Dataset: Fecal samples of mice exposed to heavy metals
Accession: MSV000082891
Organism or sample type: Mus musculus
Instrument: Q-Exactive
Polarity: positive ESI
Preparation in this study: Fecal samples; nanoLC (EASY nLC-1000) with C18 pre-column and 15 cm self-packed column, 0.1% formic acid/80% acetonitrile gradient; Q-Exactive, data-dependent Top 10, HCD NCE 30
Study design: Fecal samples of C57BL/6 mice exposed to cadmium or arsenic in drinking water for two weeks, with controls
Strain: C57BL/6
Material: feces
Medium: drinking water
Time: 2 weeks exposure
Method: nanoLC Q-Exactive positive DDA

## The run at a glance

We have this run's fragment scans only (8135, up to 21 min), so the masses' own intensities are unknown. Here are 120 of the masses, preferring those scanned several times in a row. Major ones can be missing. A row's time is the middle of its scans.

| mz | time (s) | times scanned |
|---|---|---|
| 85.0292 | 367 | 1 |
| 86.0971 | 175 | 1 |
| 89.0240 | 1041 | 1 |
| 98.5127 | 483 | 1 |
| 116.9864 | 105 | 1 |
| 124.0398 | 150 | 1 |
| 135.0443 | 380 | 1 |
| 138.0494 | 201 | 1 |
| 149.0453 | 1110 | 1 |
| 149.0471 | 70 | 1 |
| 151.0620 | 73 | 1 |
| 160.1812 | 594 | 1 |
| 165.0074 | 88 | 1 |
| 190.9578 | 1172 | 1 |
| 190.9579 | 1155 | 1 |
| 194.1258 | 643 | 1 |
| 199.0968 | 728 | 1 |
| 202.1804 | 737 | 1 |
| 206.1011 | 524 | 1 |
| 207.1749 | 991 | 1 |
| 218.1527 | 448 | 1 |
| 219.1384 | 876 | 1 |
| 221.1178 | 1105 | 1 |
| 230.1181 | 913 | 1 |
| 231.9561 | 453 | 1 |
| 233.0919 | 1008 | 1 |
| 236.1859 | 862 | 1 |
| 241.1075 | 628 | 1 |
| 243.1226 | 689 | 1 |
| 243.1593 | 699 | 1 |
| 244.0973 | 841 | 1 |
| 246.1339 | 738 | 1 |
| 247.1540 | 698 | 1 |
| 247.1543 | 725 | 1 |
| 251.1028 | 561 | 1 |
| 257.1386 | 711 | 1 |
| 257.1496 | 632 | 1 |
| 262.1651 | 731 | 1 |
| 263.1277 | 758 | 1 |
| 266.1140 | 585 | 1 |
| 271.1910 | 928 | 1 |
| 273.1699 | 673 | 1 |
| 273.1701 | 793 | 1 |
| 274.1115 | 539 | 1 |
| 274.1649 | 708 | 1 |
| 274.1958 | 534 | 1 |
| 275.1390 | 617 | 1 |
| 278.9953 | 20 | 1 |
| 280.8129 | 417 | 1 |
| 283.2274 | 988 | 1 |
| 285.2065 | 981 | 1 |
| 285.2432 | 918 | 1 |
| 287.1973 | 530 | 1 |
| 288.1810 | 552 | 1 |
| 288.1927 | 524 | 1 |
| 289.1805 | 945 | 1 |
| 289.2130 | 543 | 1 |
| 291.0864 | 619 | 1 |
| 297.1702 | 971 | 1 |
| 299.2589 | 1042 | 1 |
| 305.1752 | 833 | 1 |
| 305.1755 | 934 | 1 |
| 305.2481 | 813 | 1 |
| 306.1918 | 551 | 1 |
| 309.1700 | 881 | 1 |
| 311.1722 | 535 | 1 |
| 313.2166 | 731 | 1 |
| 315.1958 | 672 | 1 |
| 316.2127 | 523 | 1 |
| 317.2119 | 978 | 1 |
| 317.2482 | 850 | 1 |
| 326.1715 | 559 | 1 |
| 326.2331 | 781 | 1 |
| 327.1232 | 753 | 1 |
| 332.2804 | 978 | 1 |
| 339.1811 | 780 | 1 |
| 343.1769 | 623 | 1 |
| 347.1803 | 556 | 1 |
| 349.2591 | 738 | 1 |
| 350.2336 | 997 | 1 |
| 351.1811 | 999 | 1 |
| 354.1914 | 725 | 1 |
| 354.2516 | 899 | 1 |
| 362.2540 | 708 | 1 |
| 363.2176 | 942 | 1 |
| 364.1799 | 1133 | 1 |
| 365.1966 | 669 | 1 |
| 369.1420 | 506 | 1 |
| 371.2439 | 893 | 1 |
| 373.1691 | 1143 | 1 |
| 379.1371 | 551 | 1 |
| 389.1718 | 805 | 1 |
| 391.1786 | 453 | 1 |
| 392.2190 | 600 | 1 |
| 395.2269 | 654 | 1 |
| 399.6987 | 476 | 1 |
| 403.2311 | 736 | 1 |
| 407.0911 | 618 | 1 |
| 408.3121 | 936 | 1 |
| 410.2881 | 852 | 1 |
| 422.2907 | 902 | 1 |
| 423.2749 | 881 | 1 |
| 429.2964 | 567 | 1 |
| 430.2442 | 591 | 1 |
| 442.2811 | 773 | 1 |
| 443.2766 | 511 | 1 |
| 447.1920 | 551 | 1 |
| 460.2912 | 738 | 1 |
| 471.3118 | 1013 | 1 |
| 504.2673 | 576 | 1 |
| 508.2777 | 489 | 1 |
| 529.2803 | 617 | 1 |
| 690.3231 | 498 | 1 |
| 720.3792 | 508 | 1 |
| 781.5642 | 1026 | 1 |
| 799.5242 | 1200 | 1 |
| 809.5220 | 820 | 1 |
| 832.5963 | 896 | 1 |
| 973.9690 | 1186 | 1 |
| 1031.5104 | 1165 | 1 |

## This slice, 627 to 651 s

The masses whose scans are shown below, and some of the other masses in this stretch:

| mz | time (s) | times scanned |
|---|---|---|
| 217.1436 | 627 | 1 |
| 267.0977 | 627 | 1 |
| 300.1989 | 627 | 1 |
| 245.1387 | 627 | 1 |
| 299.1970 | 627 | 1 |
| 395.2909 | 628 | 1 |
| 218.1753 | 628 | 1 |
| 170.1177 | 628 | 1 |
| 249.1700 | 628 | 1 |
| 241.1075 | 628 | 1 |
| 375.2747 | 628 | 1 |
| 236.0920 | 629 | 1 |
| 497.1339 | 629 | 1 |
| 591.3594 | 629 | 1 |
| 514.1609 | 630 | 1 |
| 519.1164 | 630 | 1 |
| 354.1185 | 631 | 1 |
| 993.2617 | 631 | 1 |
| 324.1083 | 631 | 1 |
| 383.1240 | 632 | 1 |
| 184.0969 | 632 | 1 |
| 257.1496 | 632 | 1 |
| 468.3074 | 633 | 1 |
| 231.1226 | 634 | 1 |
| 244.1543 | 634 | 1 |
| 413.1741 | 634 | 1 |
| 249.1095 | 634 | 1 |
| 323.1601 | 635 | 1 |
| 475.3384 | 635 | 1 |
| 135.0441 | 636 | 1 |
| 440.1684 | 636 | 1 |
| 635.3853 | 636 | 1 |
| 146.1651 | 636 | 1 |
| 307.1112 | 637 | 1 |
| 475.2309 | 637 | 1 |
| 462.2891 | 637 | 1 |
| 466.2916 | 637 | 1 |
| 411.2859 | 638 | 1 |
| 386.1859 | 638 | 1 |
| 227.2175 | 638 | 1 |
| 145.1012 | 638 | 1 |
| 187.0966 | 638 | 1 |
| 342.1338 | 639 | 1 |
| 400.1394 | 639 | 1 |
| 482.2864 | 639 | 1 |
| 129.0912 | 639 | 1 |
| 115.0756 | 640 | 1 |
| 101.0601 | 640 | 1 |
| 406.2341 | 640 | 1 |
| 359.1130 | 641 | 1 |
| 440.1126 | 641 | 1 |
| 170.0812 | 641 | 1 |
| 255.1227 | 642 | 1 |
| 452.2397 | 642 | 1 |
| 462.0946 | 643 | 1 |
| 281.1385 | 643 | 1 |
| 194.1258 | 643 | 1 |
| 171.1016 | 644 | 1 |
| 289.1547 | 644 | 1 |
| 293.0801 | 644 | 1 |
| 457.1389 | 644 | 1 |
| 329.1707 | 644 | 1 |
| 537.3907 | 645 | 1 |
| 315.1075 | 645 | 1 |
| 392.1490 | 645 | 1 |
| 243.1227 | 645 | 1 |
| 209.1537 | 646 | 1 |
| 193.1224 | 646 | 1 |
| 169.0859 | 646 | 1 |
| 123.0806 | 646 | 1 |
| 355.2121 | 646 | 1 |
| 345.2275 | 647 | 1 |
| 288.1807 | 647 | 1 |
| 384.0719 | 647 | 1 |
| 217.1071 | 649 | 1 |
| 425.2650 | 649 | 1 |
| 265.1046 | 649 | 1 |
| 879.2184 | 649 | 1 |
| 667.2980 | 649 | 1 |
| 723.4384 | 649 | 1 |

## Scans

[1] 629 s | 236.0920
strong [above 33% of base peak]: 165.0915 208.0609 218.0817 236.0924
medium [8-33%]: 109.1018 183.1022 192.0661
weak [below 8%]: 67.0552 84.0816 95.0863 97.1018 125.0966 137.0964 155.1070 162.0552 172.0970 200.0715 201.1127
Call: The ion is C12H14NO4+. Confidence 0.98.
Annotated peaks: m/z 236.0924 C12H14NO4+ precursor; m/z 218.0817 C12H12NO3+; m/z 208.0609 C10H10NO4+; m/z 192.0661 C10H10NO3+; m/z 165.0915 C10H13O2+; m/z 137.0964 C9H13O+; m/z 95.0863 C7H11+; m/z 84.0816 C5H10N+; m/z 67.0552 C5H7+

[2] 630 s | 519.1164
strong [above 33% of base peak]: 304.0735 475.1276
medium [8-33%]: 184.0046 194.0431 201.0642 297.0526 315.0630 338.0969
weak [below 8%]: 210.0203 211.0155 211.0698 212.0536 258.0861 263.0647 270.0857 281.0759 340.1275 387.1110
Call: Ion C20H24N4NaO9S+, likely [M+Na]+ of C20H24N4O9S; structure open. Another ion of the same compound would help confirm this. Confidence 0.75.
Annotated peaks: m/z 475.1276 C19H24N4NaO7S+; m/z 340.1275 C16H19N3NaO4+; m/z 270.0857 C12H13N3NaO3+; m/z 258.0861 C11H13N3NaO3+; m/z 211.0698 C7H12N2NaO4+; m/z 201.0642 C9H10N2NaO2+; m/z 194.0431 C7H9NNaO4+

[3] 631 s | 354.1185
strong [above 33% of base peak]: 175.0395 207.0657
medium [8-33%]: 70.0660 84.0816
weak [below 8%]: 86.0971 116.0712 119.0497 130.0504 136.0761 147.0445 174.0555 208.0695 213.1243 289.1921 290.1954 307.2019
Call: Ion C16H20NO8+, likely [M+H]+ of C16H19NO8; structure open. Confidence 0.90.
Annotated peaks: m/z 207.0657 C11H11O4+; m/z 175.0395 C10H7O3+; m/z 174.0555 C10H8NO2+; m/z 147.0445 C9H7O2+; m/z 119.0497 C8H7O+; m/z 84.0816 C5H10N+; m/z 70.0660 C4H8N+
Chance of each structure for C16H19NO8 [M+H]+: COc1cc(C=CC(=O)NC(CCC(=O)O)C(=O)O)cc(OC)c1O (in silico), p=18%; not listed, p=82%

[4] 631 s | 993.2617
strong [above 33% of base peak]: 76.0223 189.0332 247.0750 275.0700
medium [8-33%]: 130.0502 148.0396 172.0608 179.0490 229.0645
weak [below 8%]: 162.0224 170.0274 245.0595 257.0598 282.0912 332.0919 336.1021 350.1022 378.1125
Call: Ion C40H49N8O18S2+, likely [2M+H]+ of C20H24N4O9S; structure open. Confidence 0.71. Likely class: Carboxylic acids and derivatives. Another ion of the same compound would help confirm this.
Annotated peaks: m/z 282.0912 C12H16N3O3S+; m/z 189.0332 C6H9N2O3S+; m/z 179.0490 C5H11N2O3S+; m/z 172.0608 C7H10NO4+; m/z 162.0224 C5H8NO3S+; m/z 148.0396 C8H6NO2+; m/z 130.0502 C5H8NO3+; m/z 76.0223 C2H6NS+

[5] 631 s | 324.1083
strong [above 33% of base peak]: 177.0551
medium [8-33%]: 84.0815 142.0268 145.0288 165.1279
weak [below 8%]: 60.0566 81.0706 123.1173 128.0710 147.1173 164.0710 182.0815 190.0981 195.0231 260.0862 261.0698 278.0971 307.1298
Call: The ion is C15H18NO7+. Confidence 0.97.
Annotated peaks: m/z 177.0551 C10H9O3+; m/z 164.0710 C9H10NO2+; m/z 147.1173 C11H15+; m/z 145.0288 C9H5O2+; m/z 142.0268 C6H6O4+•; m/z 84.0815 C5H10N+

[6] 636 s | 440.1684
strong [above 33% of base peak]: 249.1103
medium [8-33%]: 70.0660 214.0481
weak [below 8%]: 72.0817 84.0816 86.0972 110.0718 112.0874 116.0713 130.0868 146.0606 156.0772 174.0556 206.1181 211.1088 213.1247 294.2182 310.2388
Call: By mass alone: 84.0816 C5H10N+, 70.0660 C4H8N+. Candidate ion formulas, none certain: C20H30N3O4S2+ 0.13; C19H26N3O9+ 0.09.

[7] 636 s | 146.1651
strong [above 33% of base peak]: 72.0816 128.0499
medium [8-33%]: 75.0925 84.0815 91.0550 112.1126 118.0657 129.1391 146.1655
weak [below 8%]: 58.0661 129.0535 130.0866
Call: [M+H]+ of C7H19N3; probably spermidine, NCCCCNCCCN or a near isomer.

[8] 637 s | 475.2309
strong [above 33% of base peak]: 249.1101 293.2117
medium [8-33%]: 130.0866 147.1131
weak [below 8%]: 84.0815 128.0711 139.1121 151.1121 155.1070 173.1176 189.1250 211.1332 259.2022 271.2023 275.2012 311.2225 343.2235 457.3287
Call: Tentatively 12-hydroxyjasmonic acid, O=C(O)CC1CCC(=O)C1CC=CCCO or a related isomer (C12H18O4, [2M+Na]+). Another ion of the same compound would help confirm this. Confidence 0.66.
Annotated peaks: m/z 311.2225 C18H31O4+; m/z 249.1101 C12H18NaO4+

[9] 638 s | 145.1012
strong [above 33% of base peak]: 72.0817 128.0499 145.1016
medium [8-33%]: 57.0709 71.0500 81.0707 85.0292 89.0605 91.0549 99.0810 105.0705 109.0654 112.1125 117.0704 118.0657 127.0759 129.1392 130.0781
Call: Tentative composition C11H13+. Possibly formed in the source. Some main peaks are unassigned, so the spectrum may be mixed.

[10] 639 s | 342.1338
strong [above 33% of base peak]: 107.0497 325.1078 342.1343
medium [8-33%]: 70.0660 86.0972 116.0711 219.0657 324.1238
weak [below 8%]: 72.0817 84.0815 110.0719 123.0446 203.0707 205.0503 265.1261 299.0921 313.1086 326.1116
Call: Tentative composition C19H20NO5+. Confidence 0.59.
Annotated peaks: m/z 342.1343 C19H20NO5+ precursor; m/z 325.1078 C19H17O5+; m/z 324.1238 C19H18NO4+; m/z 219.0657 C12H11O4+; m/z 116.0711 C5H10NO2+; m/z 107.0497 C7H7O+; m/z 86.0972 C5H12N+; m/z 84.0815 C5H10N+; m/z 70.0660 C4H8N+
Chance of each structure for C19H19NO5 [M+H]+: O=C1CC(c2ccc(O)cc2)Oc2cc(O)c(C3CCCN3)c(O)c21, p=20%; NCCc1cc(O)c(O)c2c(=O)cc(CCc3ccc(O)cc3)oc12 (in silico), p=3%; not listed, p=77%

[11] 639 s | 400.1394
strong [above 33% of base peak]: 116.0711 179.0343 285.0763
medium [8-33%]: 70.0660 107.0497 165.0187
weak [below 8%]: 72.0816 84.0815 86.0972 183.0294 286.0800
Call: Ion C21H22NO7+, likely [M+H]+ of C21H21NO7; structure open. Confidence 0.98.
Annotated peaks: m/z 285.0763 C16H13O5+; m/z 179.0343 C9H7O4+; m/z 165.0187 C8H5O4+; m/z 116.0711 C5H10NO2+; m/z 107.0497 C7H7O+; m/z 86.0972 C5H12N+; m/z 70.0660 C4H8N+

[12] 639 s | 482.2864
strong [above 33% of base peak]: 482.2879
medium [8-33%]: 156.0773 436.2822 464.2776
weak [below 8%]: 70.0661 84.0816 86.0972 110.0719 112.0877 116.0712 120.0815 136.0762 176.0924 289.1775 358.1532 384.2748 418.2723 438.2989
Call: The ion is C24H40N3O7+. Confidence 0.93.
Annotated peaks: m/z 482.2879 C24H40N3O7+ precursor; m/z 464.2776 C24H38N3O6+; m/z 438.2989 C23H40N3O5+; m/z 436.2822 C23H38N3O5+; m/z 418.2723 C23H36N3O4+; m/z 384.2748 C21H38NO5+; m/z 289.1775 C13H25N2O5+; m/z 176.0924 C7H14NO4+; m/z 156.0773 C6H10N3O2+; m/z 136.0762 C8H10NO+; m/z 120.0815 C8H10N+; m/z 116.0712 C5H10NO2+; m/z 112.0877 C5H10N3+; m/z 110.0719 C5H8N3+; m/z 86.0972 C5H12N+; m/z 84.0816 C5H10N+; m/z 70.0661 C4H8N+

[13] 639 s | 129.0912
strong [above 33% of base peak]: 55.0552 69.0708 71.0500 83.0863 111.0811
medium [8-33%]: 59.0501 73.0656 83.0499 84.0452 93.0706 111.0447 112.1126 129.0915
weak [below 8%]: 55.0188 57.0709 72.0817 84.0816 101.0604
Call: Ion C7H13O2+, likely [M+H]+ of C7H12O2; structure open. Confidence 0.90.
Annotated peaks: m/z 129.0915 C7H13O2+ precursor; m/z 111.0811 C7H11O+; m/z 101.0604 C5H9O2+; m/z 93.0706 C7H9+; m/z 83.0863 C6H11+; m/z 83.0499 C5H7O+; m/z 73.0656 C4H9O+; m/z 71.0500 C4H7O+; m/z 69.0708 C5H9+; m/z 59.0501 C3H7O+; m/z 57.0709 C4H9+; m/z 55.0552 C4H7+; m/z 55.0188 C3H3O+

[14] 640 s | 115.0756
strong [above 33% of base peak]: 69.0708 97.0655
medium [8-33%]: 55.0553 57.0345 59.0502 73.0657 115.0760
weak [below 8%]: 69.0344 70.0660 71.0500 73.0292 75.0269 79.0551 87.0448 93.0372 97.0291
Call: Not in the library, but it fragments like Mevalolactone (CC1(O)CCOC(=O)C1) offset by -15.9949 = -O. Likely C6H10O2, observed as [M+H]+. Likely change: one oxygen fewer (a deoxy form). Treat the relationship as a lead only.
Annotated peaks: m/z 115.0760 C6H11O2+ precursor; m/z 97.0655 C6H9O+; m/z 87.0448 C4H7O2+; m/z 79.0551 C6H7+; m/z 73.0657 C4H9O+; m/z 71.0500 C4H7O+; m/z 69.0708 C5H9+; m/z 69.0344 C4H5O+; m/z 59.0502 C3H7O+; m/z 55.0553 C4H7+

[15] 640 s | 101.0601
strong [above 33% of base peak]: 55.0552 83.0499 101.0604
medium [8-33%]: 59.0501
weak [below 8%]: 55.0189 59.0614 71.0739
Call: Ion C5H9O2+, likely [M+H]+ of C5H8O2; structure open. Confidence 0.96. Likely class: Lactones.
Annotated peaks: m/z 101.0604 C5H9O2+ precursor; m/z 83.0499 C5H7O+; m/z 59.0501 C3H7O+; m/z 55.0552 C4H7+
Chance of each structure for C5H8O2 [M+H]+: 5-valerolactone, O=C1CCCCO1, p=47%; pent-2-enoic acid, CCC=CC(=O)O, p=9%; 4-ethyloxetan-2-one, CCC1CC(=O)O1, p=5%; not listed, p=39%

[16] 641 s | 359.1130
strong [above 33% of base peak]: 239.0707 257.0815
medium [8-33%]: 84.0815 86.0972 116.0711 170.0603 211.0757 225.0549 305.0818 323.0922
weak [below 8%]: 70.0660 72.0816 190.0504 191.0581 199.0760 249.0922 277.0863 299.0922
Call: Precursor loses 2 H2O to 323.0922, 3 H2O to 305.0818. By mass alone: 116.0711 C5H10NO2+, 86.0972 C5H12N+, 84.0815 C5H10N+, 70.0660 C4H8N+. Often a marker: 86.0972 (leucine or isoleucine immonium); isomers are possible. Candidate ion formulas, none certain: C11H23N2O9S+ 0.15.

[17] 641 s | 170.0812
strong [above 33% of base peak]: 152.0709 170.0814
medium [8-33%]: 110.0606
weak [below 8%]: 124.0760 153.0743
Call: The ion is C8H12NO3+. Confidence 1.00.
Annotated peaks: m/z 170.0814 C8H12NO3+ precursor; m/z 152.0709 C8H10NO2+; m/z 110.0606 C6H8NO+

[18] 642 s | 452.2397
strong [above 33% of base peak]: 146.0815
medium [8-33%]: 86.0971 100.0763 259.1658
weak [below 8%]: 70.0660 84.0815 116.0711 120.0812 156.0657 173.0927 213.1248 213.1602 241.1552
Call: Ion C22H34N3O7+, likely [M+H]+ of C22H33N3O7; structure open. Confidence 0.89. Likely class: Carboxylic acids and derivatives.
Annotated peaks: m/z 259.1658 C12H23N2O4+; m/z 241.1552 C12H21N2O3+; m/z 213.1602 C11H21N2O2+; m/z 156.0657 C7H10NO3+; m/z 146.0815 C6H12NO3+; m/z 100.0763 C5H10NO+; m/z 86.0971 C5H12N+; m/z 70.0660 C4H8N+

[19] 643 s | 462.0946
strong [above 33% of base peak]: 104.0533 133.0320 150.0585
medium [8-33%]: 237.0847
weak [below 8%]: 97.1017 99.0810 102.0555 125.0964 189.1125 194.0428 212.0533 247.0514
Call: Ion C18H21N3NaO8S+, likely [M+Na]+ of C18H21N3O8S; structure open. Confidence 0.72. Likely class: Carboxylic acids and derivatives. Another ion of the same compound would help confirm this.
Annotated peaks: m/z 237.0847 C9H14N2NaO4+; m/z 194.0428 C7H9NNaO4+; m/z 150.0585 C5H12NO2S+; m/z 133.0320 C5H9O2S+; m/z 125.0964 C8H13O+; m/z 104.0533 C4H10NS+

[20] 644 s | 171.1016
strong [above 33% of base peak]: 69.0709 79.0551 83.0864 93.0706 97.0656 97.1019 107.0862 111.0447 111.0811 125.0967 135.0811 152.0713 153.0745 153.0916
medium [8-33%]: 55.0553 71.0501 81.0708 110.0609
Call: Ion C9H15O3+, likely [M+H]+ of C9H14O3; structure open. Confidence 0.86.
Annotated peaks: m/z 153.0916 C9H13O2+; m/z 135.0811 C9H11O+; m/z 125.0967 C8H13O+; m/z 111.0811 C7H11O+; m/z 111.0447 C6H7O2+; m/z 107.0862 C8H11+; m/z 97.1019 C7H13+; m/z 97.0656 C6H9O+; m/z 93.0706 C7H9+; m/z 83.0864 C6H11+; m/z 81.0708 C6H9+; m/z 79.0551 C6H7+; m/z 71.0501 C4H7O+; m/z 69.0709 C5H9+; m/z 55.0553 C4H7+

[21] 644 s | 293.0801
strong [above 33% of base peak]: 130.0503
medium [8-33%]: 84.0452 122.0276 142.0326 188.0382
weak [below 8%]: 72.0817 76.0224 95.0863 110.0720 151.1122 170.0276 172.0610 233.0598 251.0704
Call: Ion C10H17N2O6S+, likely [M+H]+ of C10H16N2O6S; structure open. Confidence 0.99. Likely class: Carboxylic acids and derivatives.
Annotated peaks: m/z 188.0382 C7H10NO3S+; m/z 172.0610 C7H10NO4+; m/z 142.0326 C6H8NOS+; m/z 130.0503 C5H8NO3+; m/z 122.0276 C3H8NO2S+; m/z 84.0452 C4H6NO+; m/z 76.0224 C2H6NS+
Chance of each structure for C10H16N2O6S [M+H]+: CC(=O)NC(CCC(=O)NC(CS)C(=O)O)C(=O)O (in silico), p=21%; not listed, p=79%

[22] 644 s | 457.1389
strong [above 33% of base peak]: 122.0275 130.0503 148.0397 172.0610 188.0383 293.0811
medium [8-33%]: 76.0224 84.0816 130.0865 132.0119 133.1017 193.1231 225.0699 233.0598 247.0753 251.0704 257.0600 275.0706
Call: Appears at about the same time as scan 19, and together they fit one molecule, C18H21N3O8S, as [M+Na]+ there and [M+NH4]+ here. The ion is then C18H25N4O8S+.
Annotated peaks: m/z 293.0811 C10H17N2O6S+; m/z 275.0706 C10H15N2O5S+; m/z 257.0600 C10H13N2O4S+; m/z 225.0699 C10H13N2O2S+; m/z 193.1231 C12H17O2+; m/z 188.0383 C7H10NO3S+; m/z 172.0610 C7H10NO4+; m/z 148.0397 C8H6NO2+; m/z 133.1017 C10H13+; m/z 132.0119 C4H6NO2S+; m/z 130.0865 C6H12NO2+; m/z 130.0503 C5H8NO3+; m/z 122.0275 C3H8NO2S+; m/z 84.0816 C5H10N+; m/z 76.0224 C2H6NS+

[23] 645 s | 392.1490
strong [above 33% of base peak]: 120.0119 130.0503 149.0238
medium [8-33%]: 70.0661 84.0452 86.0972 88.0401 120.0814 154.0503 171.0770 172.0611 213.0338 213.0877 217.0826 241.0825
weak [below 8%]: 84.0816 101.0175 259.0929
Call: Candidate ion formulas, none certain: C15H26N3O7S+ 0.52. Top candidate: [M+H]+ of C15H25N3O7S. Under C15H26N3O7S+: assigned ions: 259.0929 C10H15N2O6+, 241.0825 C10H13N2O5+, 217.0826 C8H13N2O5+, 213.0877 C9H13N2O4+, 213.0338 C8H9N2O3S+, 172.0611 C7H10NO4+, 171.0770 C7H11N2O3+, 154.0503 C7H8NO3+, 149.0238 C8H5O3+, 130.0503 C5H8NO3+, 120.0814 C8H10N+, 120.0119 C3H6NO2S+, 101.0175 C3H5N2S+, 88.0401 C3H6NO2+, 86.0972 C5H12N+, 84.0816 C5H10N+, 84.0452 C4H6NO+, 70.0661 C4H8N+.

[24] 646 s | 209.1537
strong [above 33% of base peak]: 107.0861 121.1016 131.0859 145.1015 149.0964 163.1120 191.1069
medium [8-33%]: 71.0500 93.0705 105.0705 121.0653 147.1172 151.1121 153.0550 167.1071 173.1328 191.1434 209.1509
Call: The ion is C13H21O2+. Confidence 1.00.
Annotated peaks: m/z 191.1434 C13H19O+; m/z 173.1328 C13H17+; m/z 167.1071 C10H15O2+; m/z 163.1120 C11H15O+; m/z 151.1121 C10H15O+; m/z 149.0964 C10H13O+; m/z 147.1172 C11H15+; m/z 145.1015 C11H13+; m/z 131.0859 C10H11+; m/z 121.1016 C9H13+; m/z 121.0653 C8H9O+; m/z 107.0861 C8H11+; m/z 105.0705 C8H9+; m/z 93.0705 C7H9+; m/z 71.0500 C4H7O+

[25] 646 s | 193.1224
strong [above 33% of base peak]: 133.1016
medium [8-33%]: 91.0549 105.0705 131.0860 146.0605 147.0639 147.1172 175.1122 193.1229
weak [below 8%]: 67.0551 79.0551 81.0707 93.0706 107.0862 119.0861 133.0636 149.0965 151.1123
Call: The ion is C12H17O2+. Confidence 1.00.
Annotated peaks: m/z 193.1229 C12H17O2+ precursor; m/z 175.1122 C12H15O+; m/z 147.1172 C11H15+; m/z 133.1016 C10H13+; m/z 131.0860 C10H11+; m/z 119.0861 C9H11+; m/z 105.0705 C8H9+; m/z 91.0549 C7H7+

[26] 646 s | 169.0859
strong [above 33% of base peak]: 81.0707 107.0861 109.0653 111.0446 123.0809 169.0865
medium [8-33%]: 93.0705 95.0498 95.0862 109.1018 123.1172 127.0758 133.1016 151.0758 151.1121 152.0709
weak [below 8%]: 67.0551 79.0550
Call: The ion is C9H13O3+. Confidence 1.00.
Annotated peaks: m/z 169.0865 C9H13O3+ precursor; m/z 151.0758 C9H11O2+; m/z 127.0758 C7H11O2+; m/z 123.0809 C8H11O+; m/z 111.0446 C6H7O2+; m/z 109.0653 C7H9O+; m/z 107.0861 C8H11+; m/z 95.0862 C7H11+; m/z 95.0498 C6H7O+; m/z 93.0705 C7H9+; m/z 81.0707 C6H9+; m/z 79.0550 C6H7+; m/z 67.0551 C5H7+

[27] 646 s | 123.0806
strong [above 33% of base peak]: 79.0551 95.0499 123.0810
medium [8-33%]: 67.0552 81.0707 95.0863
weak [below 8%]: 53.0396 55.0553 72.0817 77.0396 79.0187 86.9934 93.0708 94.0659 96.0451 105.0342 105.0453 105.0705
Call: The ion is C8H11O+. Confidence 1.00.
Annotated peaks: m/z 123.0810 C8H11O+ precursor; m/z 95.0863 C7H11+; m/z 95.0499 C6H7O+; m/z 93.0708 C7H9+; m/z 81.0707 C6H9+; m/z 79.0551 C6H7+; m/z 79.0187 C5H3O+; m/z 77.0396 C6H5+; m/z 67.0552 C5H7+; m/z 55.0553 C4H7+; m/z 53.0396 C4H5+

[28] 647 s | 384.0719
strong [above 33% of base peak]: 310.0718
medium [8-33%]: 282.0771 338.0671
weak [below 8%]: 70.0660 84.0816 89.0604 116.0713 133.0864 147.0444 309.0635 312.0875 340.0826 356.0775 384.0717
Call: The ion is C19H14NO8+. Confidence 0.94.
Annotated peaks: m/z 384.0717 C19H14NO8+ precursor; m/z 356.0775 C18H14NO7+; m/z 340.0826 C18H14NO6+; m/z 338.0671 C18H12NO6+; m/z 310.0718 C17H12NO5+; m/z 282.0771 C16H12NO4+

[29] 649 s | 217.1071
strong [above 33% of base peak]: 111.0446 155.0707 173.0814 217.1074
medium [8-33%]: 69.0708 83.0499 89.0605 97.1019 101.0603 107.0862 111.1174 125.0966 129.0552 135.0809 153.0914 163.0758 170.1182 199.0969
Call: The ion is C10H17O5+. Possibly formed in the source. Confidence 0.99.
Annotated peaks: m/z 217.1074 C10H17O5+ precursor; m/z 199.0969 C10H15O4+; m/z 173.0814 C8H13O4+; m/z 163.0758 C10H11O2+; m/z 155.0707 C8H11O3+; m/z 153.0914 C9H13O2+; m/z 135.0809 C9H11O+; m/z 129.0552 C6H9O3+; m/z 125.0966 C8H13O+; m/z 111.1174 C8H15+; m/z 111.0446 C6H7O2+; m/z 107.0862 C8H11+; m/z 101.0603 C5H9O2+; m/z 97.1019 C7H13+; m/z 89.0605 C4H9O2+; m/z 83.0499 C5H7O+; m/z 69.0708 C5H9+

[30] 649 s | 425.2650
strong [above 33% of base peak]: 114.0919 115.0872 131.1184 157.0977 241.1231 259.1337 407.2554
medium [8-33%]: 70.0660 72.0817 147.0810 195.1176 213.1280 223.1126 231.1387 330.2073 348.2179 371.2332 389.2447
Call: Ion C22H37N2O6+, likely [M+H]+ of C22H36N2O6; structure open. Confidence 0.82.
Annotated peaks: m/z 407.2554 C22H35N2O5+; m/z 389.2447 C22H33N2O4+; m/z 371.2332 C22H31N2O3+; m/z 348.2179 C20H30NO4+; m/z 330.2073 C20H28NO3+; m/z 231.1387 C15H19O2+; m/z 223.1126 C16H15O+; m/z 213.1280 C15H17O+; m/z 195.1176 C15H15+; m/z 157.0977 C7H13N2O2+; m/z 147.0810 C10H11O+; m/z 131.1184 C6H15N2O+; m/z 115.0872 C5H11N2O+; m/z 114.0919 C6H12NO+; m/z 72.0817 C4H10N+; m/z 70.0660 C4H8N+

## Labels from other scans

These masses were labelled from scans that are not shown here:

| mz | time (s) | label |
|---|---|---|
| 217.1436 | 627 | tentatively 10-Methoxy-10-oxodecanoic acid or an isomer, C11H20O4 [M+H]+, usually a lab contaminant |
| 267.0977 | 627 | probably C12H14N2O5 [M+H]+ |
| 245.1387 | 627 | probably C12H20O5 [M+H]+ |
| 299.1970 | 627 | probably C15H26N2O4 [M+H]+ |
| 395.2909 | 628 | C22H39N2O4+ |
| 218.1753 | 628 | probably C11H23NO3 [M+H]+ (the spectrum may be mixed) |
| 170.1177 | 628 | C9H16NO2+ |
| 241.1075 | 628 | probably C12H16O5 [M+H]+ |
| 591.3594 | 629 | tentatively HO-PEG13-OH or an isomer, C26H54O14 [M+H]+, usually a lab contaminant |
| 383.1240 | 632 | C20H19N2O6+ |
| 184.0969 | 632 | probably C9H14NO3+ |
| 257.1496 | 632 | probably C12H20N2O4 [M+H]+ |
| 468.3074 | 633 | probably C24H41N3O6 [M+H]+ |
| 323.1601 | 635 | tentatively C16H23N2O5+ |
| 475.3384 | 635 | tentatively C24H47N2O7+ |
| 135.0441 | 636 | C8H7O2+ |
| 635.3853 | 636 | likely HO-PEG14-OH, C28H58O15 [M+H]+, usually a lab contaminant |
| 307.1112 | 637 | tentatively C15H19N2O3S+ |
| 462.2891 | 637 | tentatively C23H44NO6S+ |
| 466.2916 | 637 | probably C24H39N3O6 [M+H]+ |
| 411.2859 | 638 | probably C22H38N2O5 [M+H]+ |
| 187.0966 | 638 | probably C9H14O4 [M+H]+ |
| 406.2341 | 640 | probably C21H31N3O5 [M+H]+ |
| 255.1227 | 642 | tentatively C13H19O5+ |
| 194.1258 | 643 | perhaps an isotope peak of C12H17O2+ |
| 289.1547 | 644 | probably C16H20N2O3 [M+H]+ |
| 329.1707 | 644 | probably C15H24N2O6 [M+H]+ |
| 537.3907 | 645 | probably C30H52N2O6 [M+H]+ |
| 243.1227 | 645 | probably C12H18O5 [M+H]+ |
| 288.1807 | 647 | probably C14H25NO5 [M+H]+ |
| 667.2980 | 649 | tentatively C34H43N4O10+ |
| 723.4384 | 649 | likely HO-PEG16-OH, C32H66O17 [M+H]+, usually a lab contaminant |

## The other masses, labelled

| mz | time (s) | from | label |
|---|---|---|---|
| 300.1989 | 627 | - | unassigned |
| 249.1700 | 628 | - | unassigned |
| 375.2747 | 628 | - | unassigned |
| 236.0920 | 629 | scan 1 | C12H14NO4+ |
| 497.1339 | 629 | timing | probably [M+H]+ of the molecule that gives 519.1164 (C20H24N4O9S) |
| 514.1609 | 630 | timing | probably [M+NH4]+ of the molecule that gives 519.1164 (C20H24N4O9S) |
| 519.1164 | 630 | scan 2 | probably C20H24N4O9S [M+Na]+ |
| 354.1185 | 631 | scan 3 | probably C16H19NO8 [M+H]+ |
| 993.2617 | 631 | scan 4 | probably C20H24N4O9S [2M+H]+ |
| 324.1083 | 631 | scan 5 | C15H18NO7+ |
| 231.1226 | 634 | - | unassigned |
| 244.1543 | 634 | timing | probably [M+NH4]+ of the molecule that gives 475.2309 (tentatively 12-hydroxyjasmonic acid or an isomer) |
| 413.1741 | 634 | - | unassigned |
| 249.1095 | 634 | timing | probably [M+Na]+ of the molecule that gives 475.2309 (tentatively 12-hydroxyjasmonic acid or an isomer) |
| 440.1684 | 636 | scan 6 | unassigned |
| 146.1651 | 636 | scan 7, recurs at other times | likely spermidine or an isomer, C7H19N3 [M+H]+ (perhaps background, or a peak's tail) |
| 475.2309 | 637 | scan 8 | tentatively 12-hydroxyjasmonic acid or an isomer, C12H18O4 [2M+Na]+ |
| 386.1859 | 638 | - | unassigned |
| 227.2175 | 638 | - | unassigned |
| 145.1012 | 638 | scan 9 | tentatively C11H13+ (the spectrum may be mixed) |
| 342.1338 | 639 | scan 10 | tentatively C19H20NO5+ |
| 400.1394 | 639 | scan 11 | probably C21H21NO7 [M+H]+ |
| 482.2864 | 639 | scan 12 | C24H40N3O7+ |
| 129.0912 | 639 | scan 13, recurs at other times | probably C7H12O2 [M+H]+ (perhaps background, or a peak's tail) |
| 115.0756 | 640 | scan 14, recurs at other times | probably C6H10O2 [M+H]+ (perhaps background, or a peak's tail) |
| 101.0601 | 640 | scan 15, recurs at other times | probably C5H8O2 [M+H]+ (perhaps background, or a peak's tail) |
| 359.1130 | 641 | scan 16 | unassigned |
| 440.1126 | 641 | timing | probably [M+H]+ of the molecule that gives 462.0946 (C18H21N3O8S) |
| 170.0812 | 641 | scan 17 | C8H12NO3+ |
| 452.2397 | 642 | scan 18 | probably C22H33N3O7 [M+H]+ |
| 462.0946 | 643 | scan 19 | probably C18H21N3O8S [M+Na]+ |
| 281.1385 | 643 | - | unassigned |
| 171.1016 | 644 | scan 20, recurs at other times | probably C9H14O3 [M+H]+ (perhaps background, or a peak's tail) |
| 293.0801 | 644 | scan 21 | probably C10H16N2O6S [M+H]+ |
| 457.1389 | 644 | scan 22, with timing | probably [M+NH4]+ of the molecule that gives 462.0946 (C18H21N3O8S) |
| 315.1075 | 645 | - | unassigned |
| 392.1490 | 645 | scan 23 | unassigned |
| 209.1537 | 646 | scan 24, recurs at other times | C13H21O2+ (perhaps background, or a peak's tail) |
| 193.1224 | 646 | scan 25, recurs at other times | C12H17O2+ (perhaps background, or a peak's tail) |
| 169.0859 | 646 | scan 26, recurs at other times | C9H13O3+ (perhaps background, or a peak's tail) |
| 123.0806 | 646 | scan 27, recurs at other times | C8H11O+ (perhaps background, or a peak's tail) |
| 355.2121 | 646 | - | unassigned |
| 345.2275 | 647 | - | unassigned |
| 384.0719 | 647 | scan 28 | C19H14NO8+ |
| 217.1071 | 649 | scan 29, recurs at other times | C10H17O5+ (perhaps background, or a peak's tail) |
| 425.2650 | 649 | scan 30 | probably C22H36N2O6 [M+H]+ |
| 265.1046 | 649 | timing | probably [M+Na]+ of the molecule that gives 243.1227 (C12H18O5) |
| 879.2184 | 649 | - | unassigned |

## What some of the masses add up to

- At 630 s, 3 masses probably come from one molecule, C20H24N4O9S: 519.1164 [M+Na]+, 497.1339 [M+H]+ and 514.1609 [M+NH4]+.
- At 637 s, 3 masses probably come from one molecule, tentatively 12-hydroxyjasmonic acid or an isomer (C12H18O4): 475.2309 [2M+Na]+, 249.1095 [M+Na]+ and 244.1543 [M+NH4]+.
- At 643 s, 3 masses probably come from one molecule, C18H21N3O8S: 462.0946 [M+Na]+, 440.1126 [M+H]+ and 457.1389 [M+NH4]+.
- At 645 s, 2 masses probably come from one molecule, C12H18O5: 243.1227 [M+H]+ and 265.1046 [M+Na]+.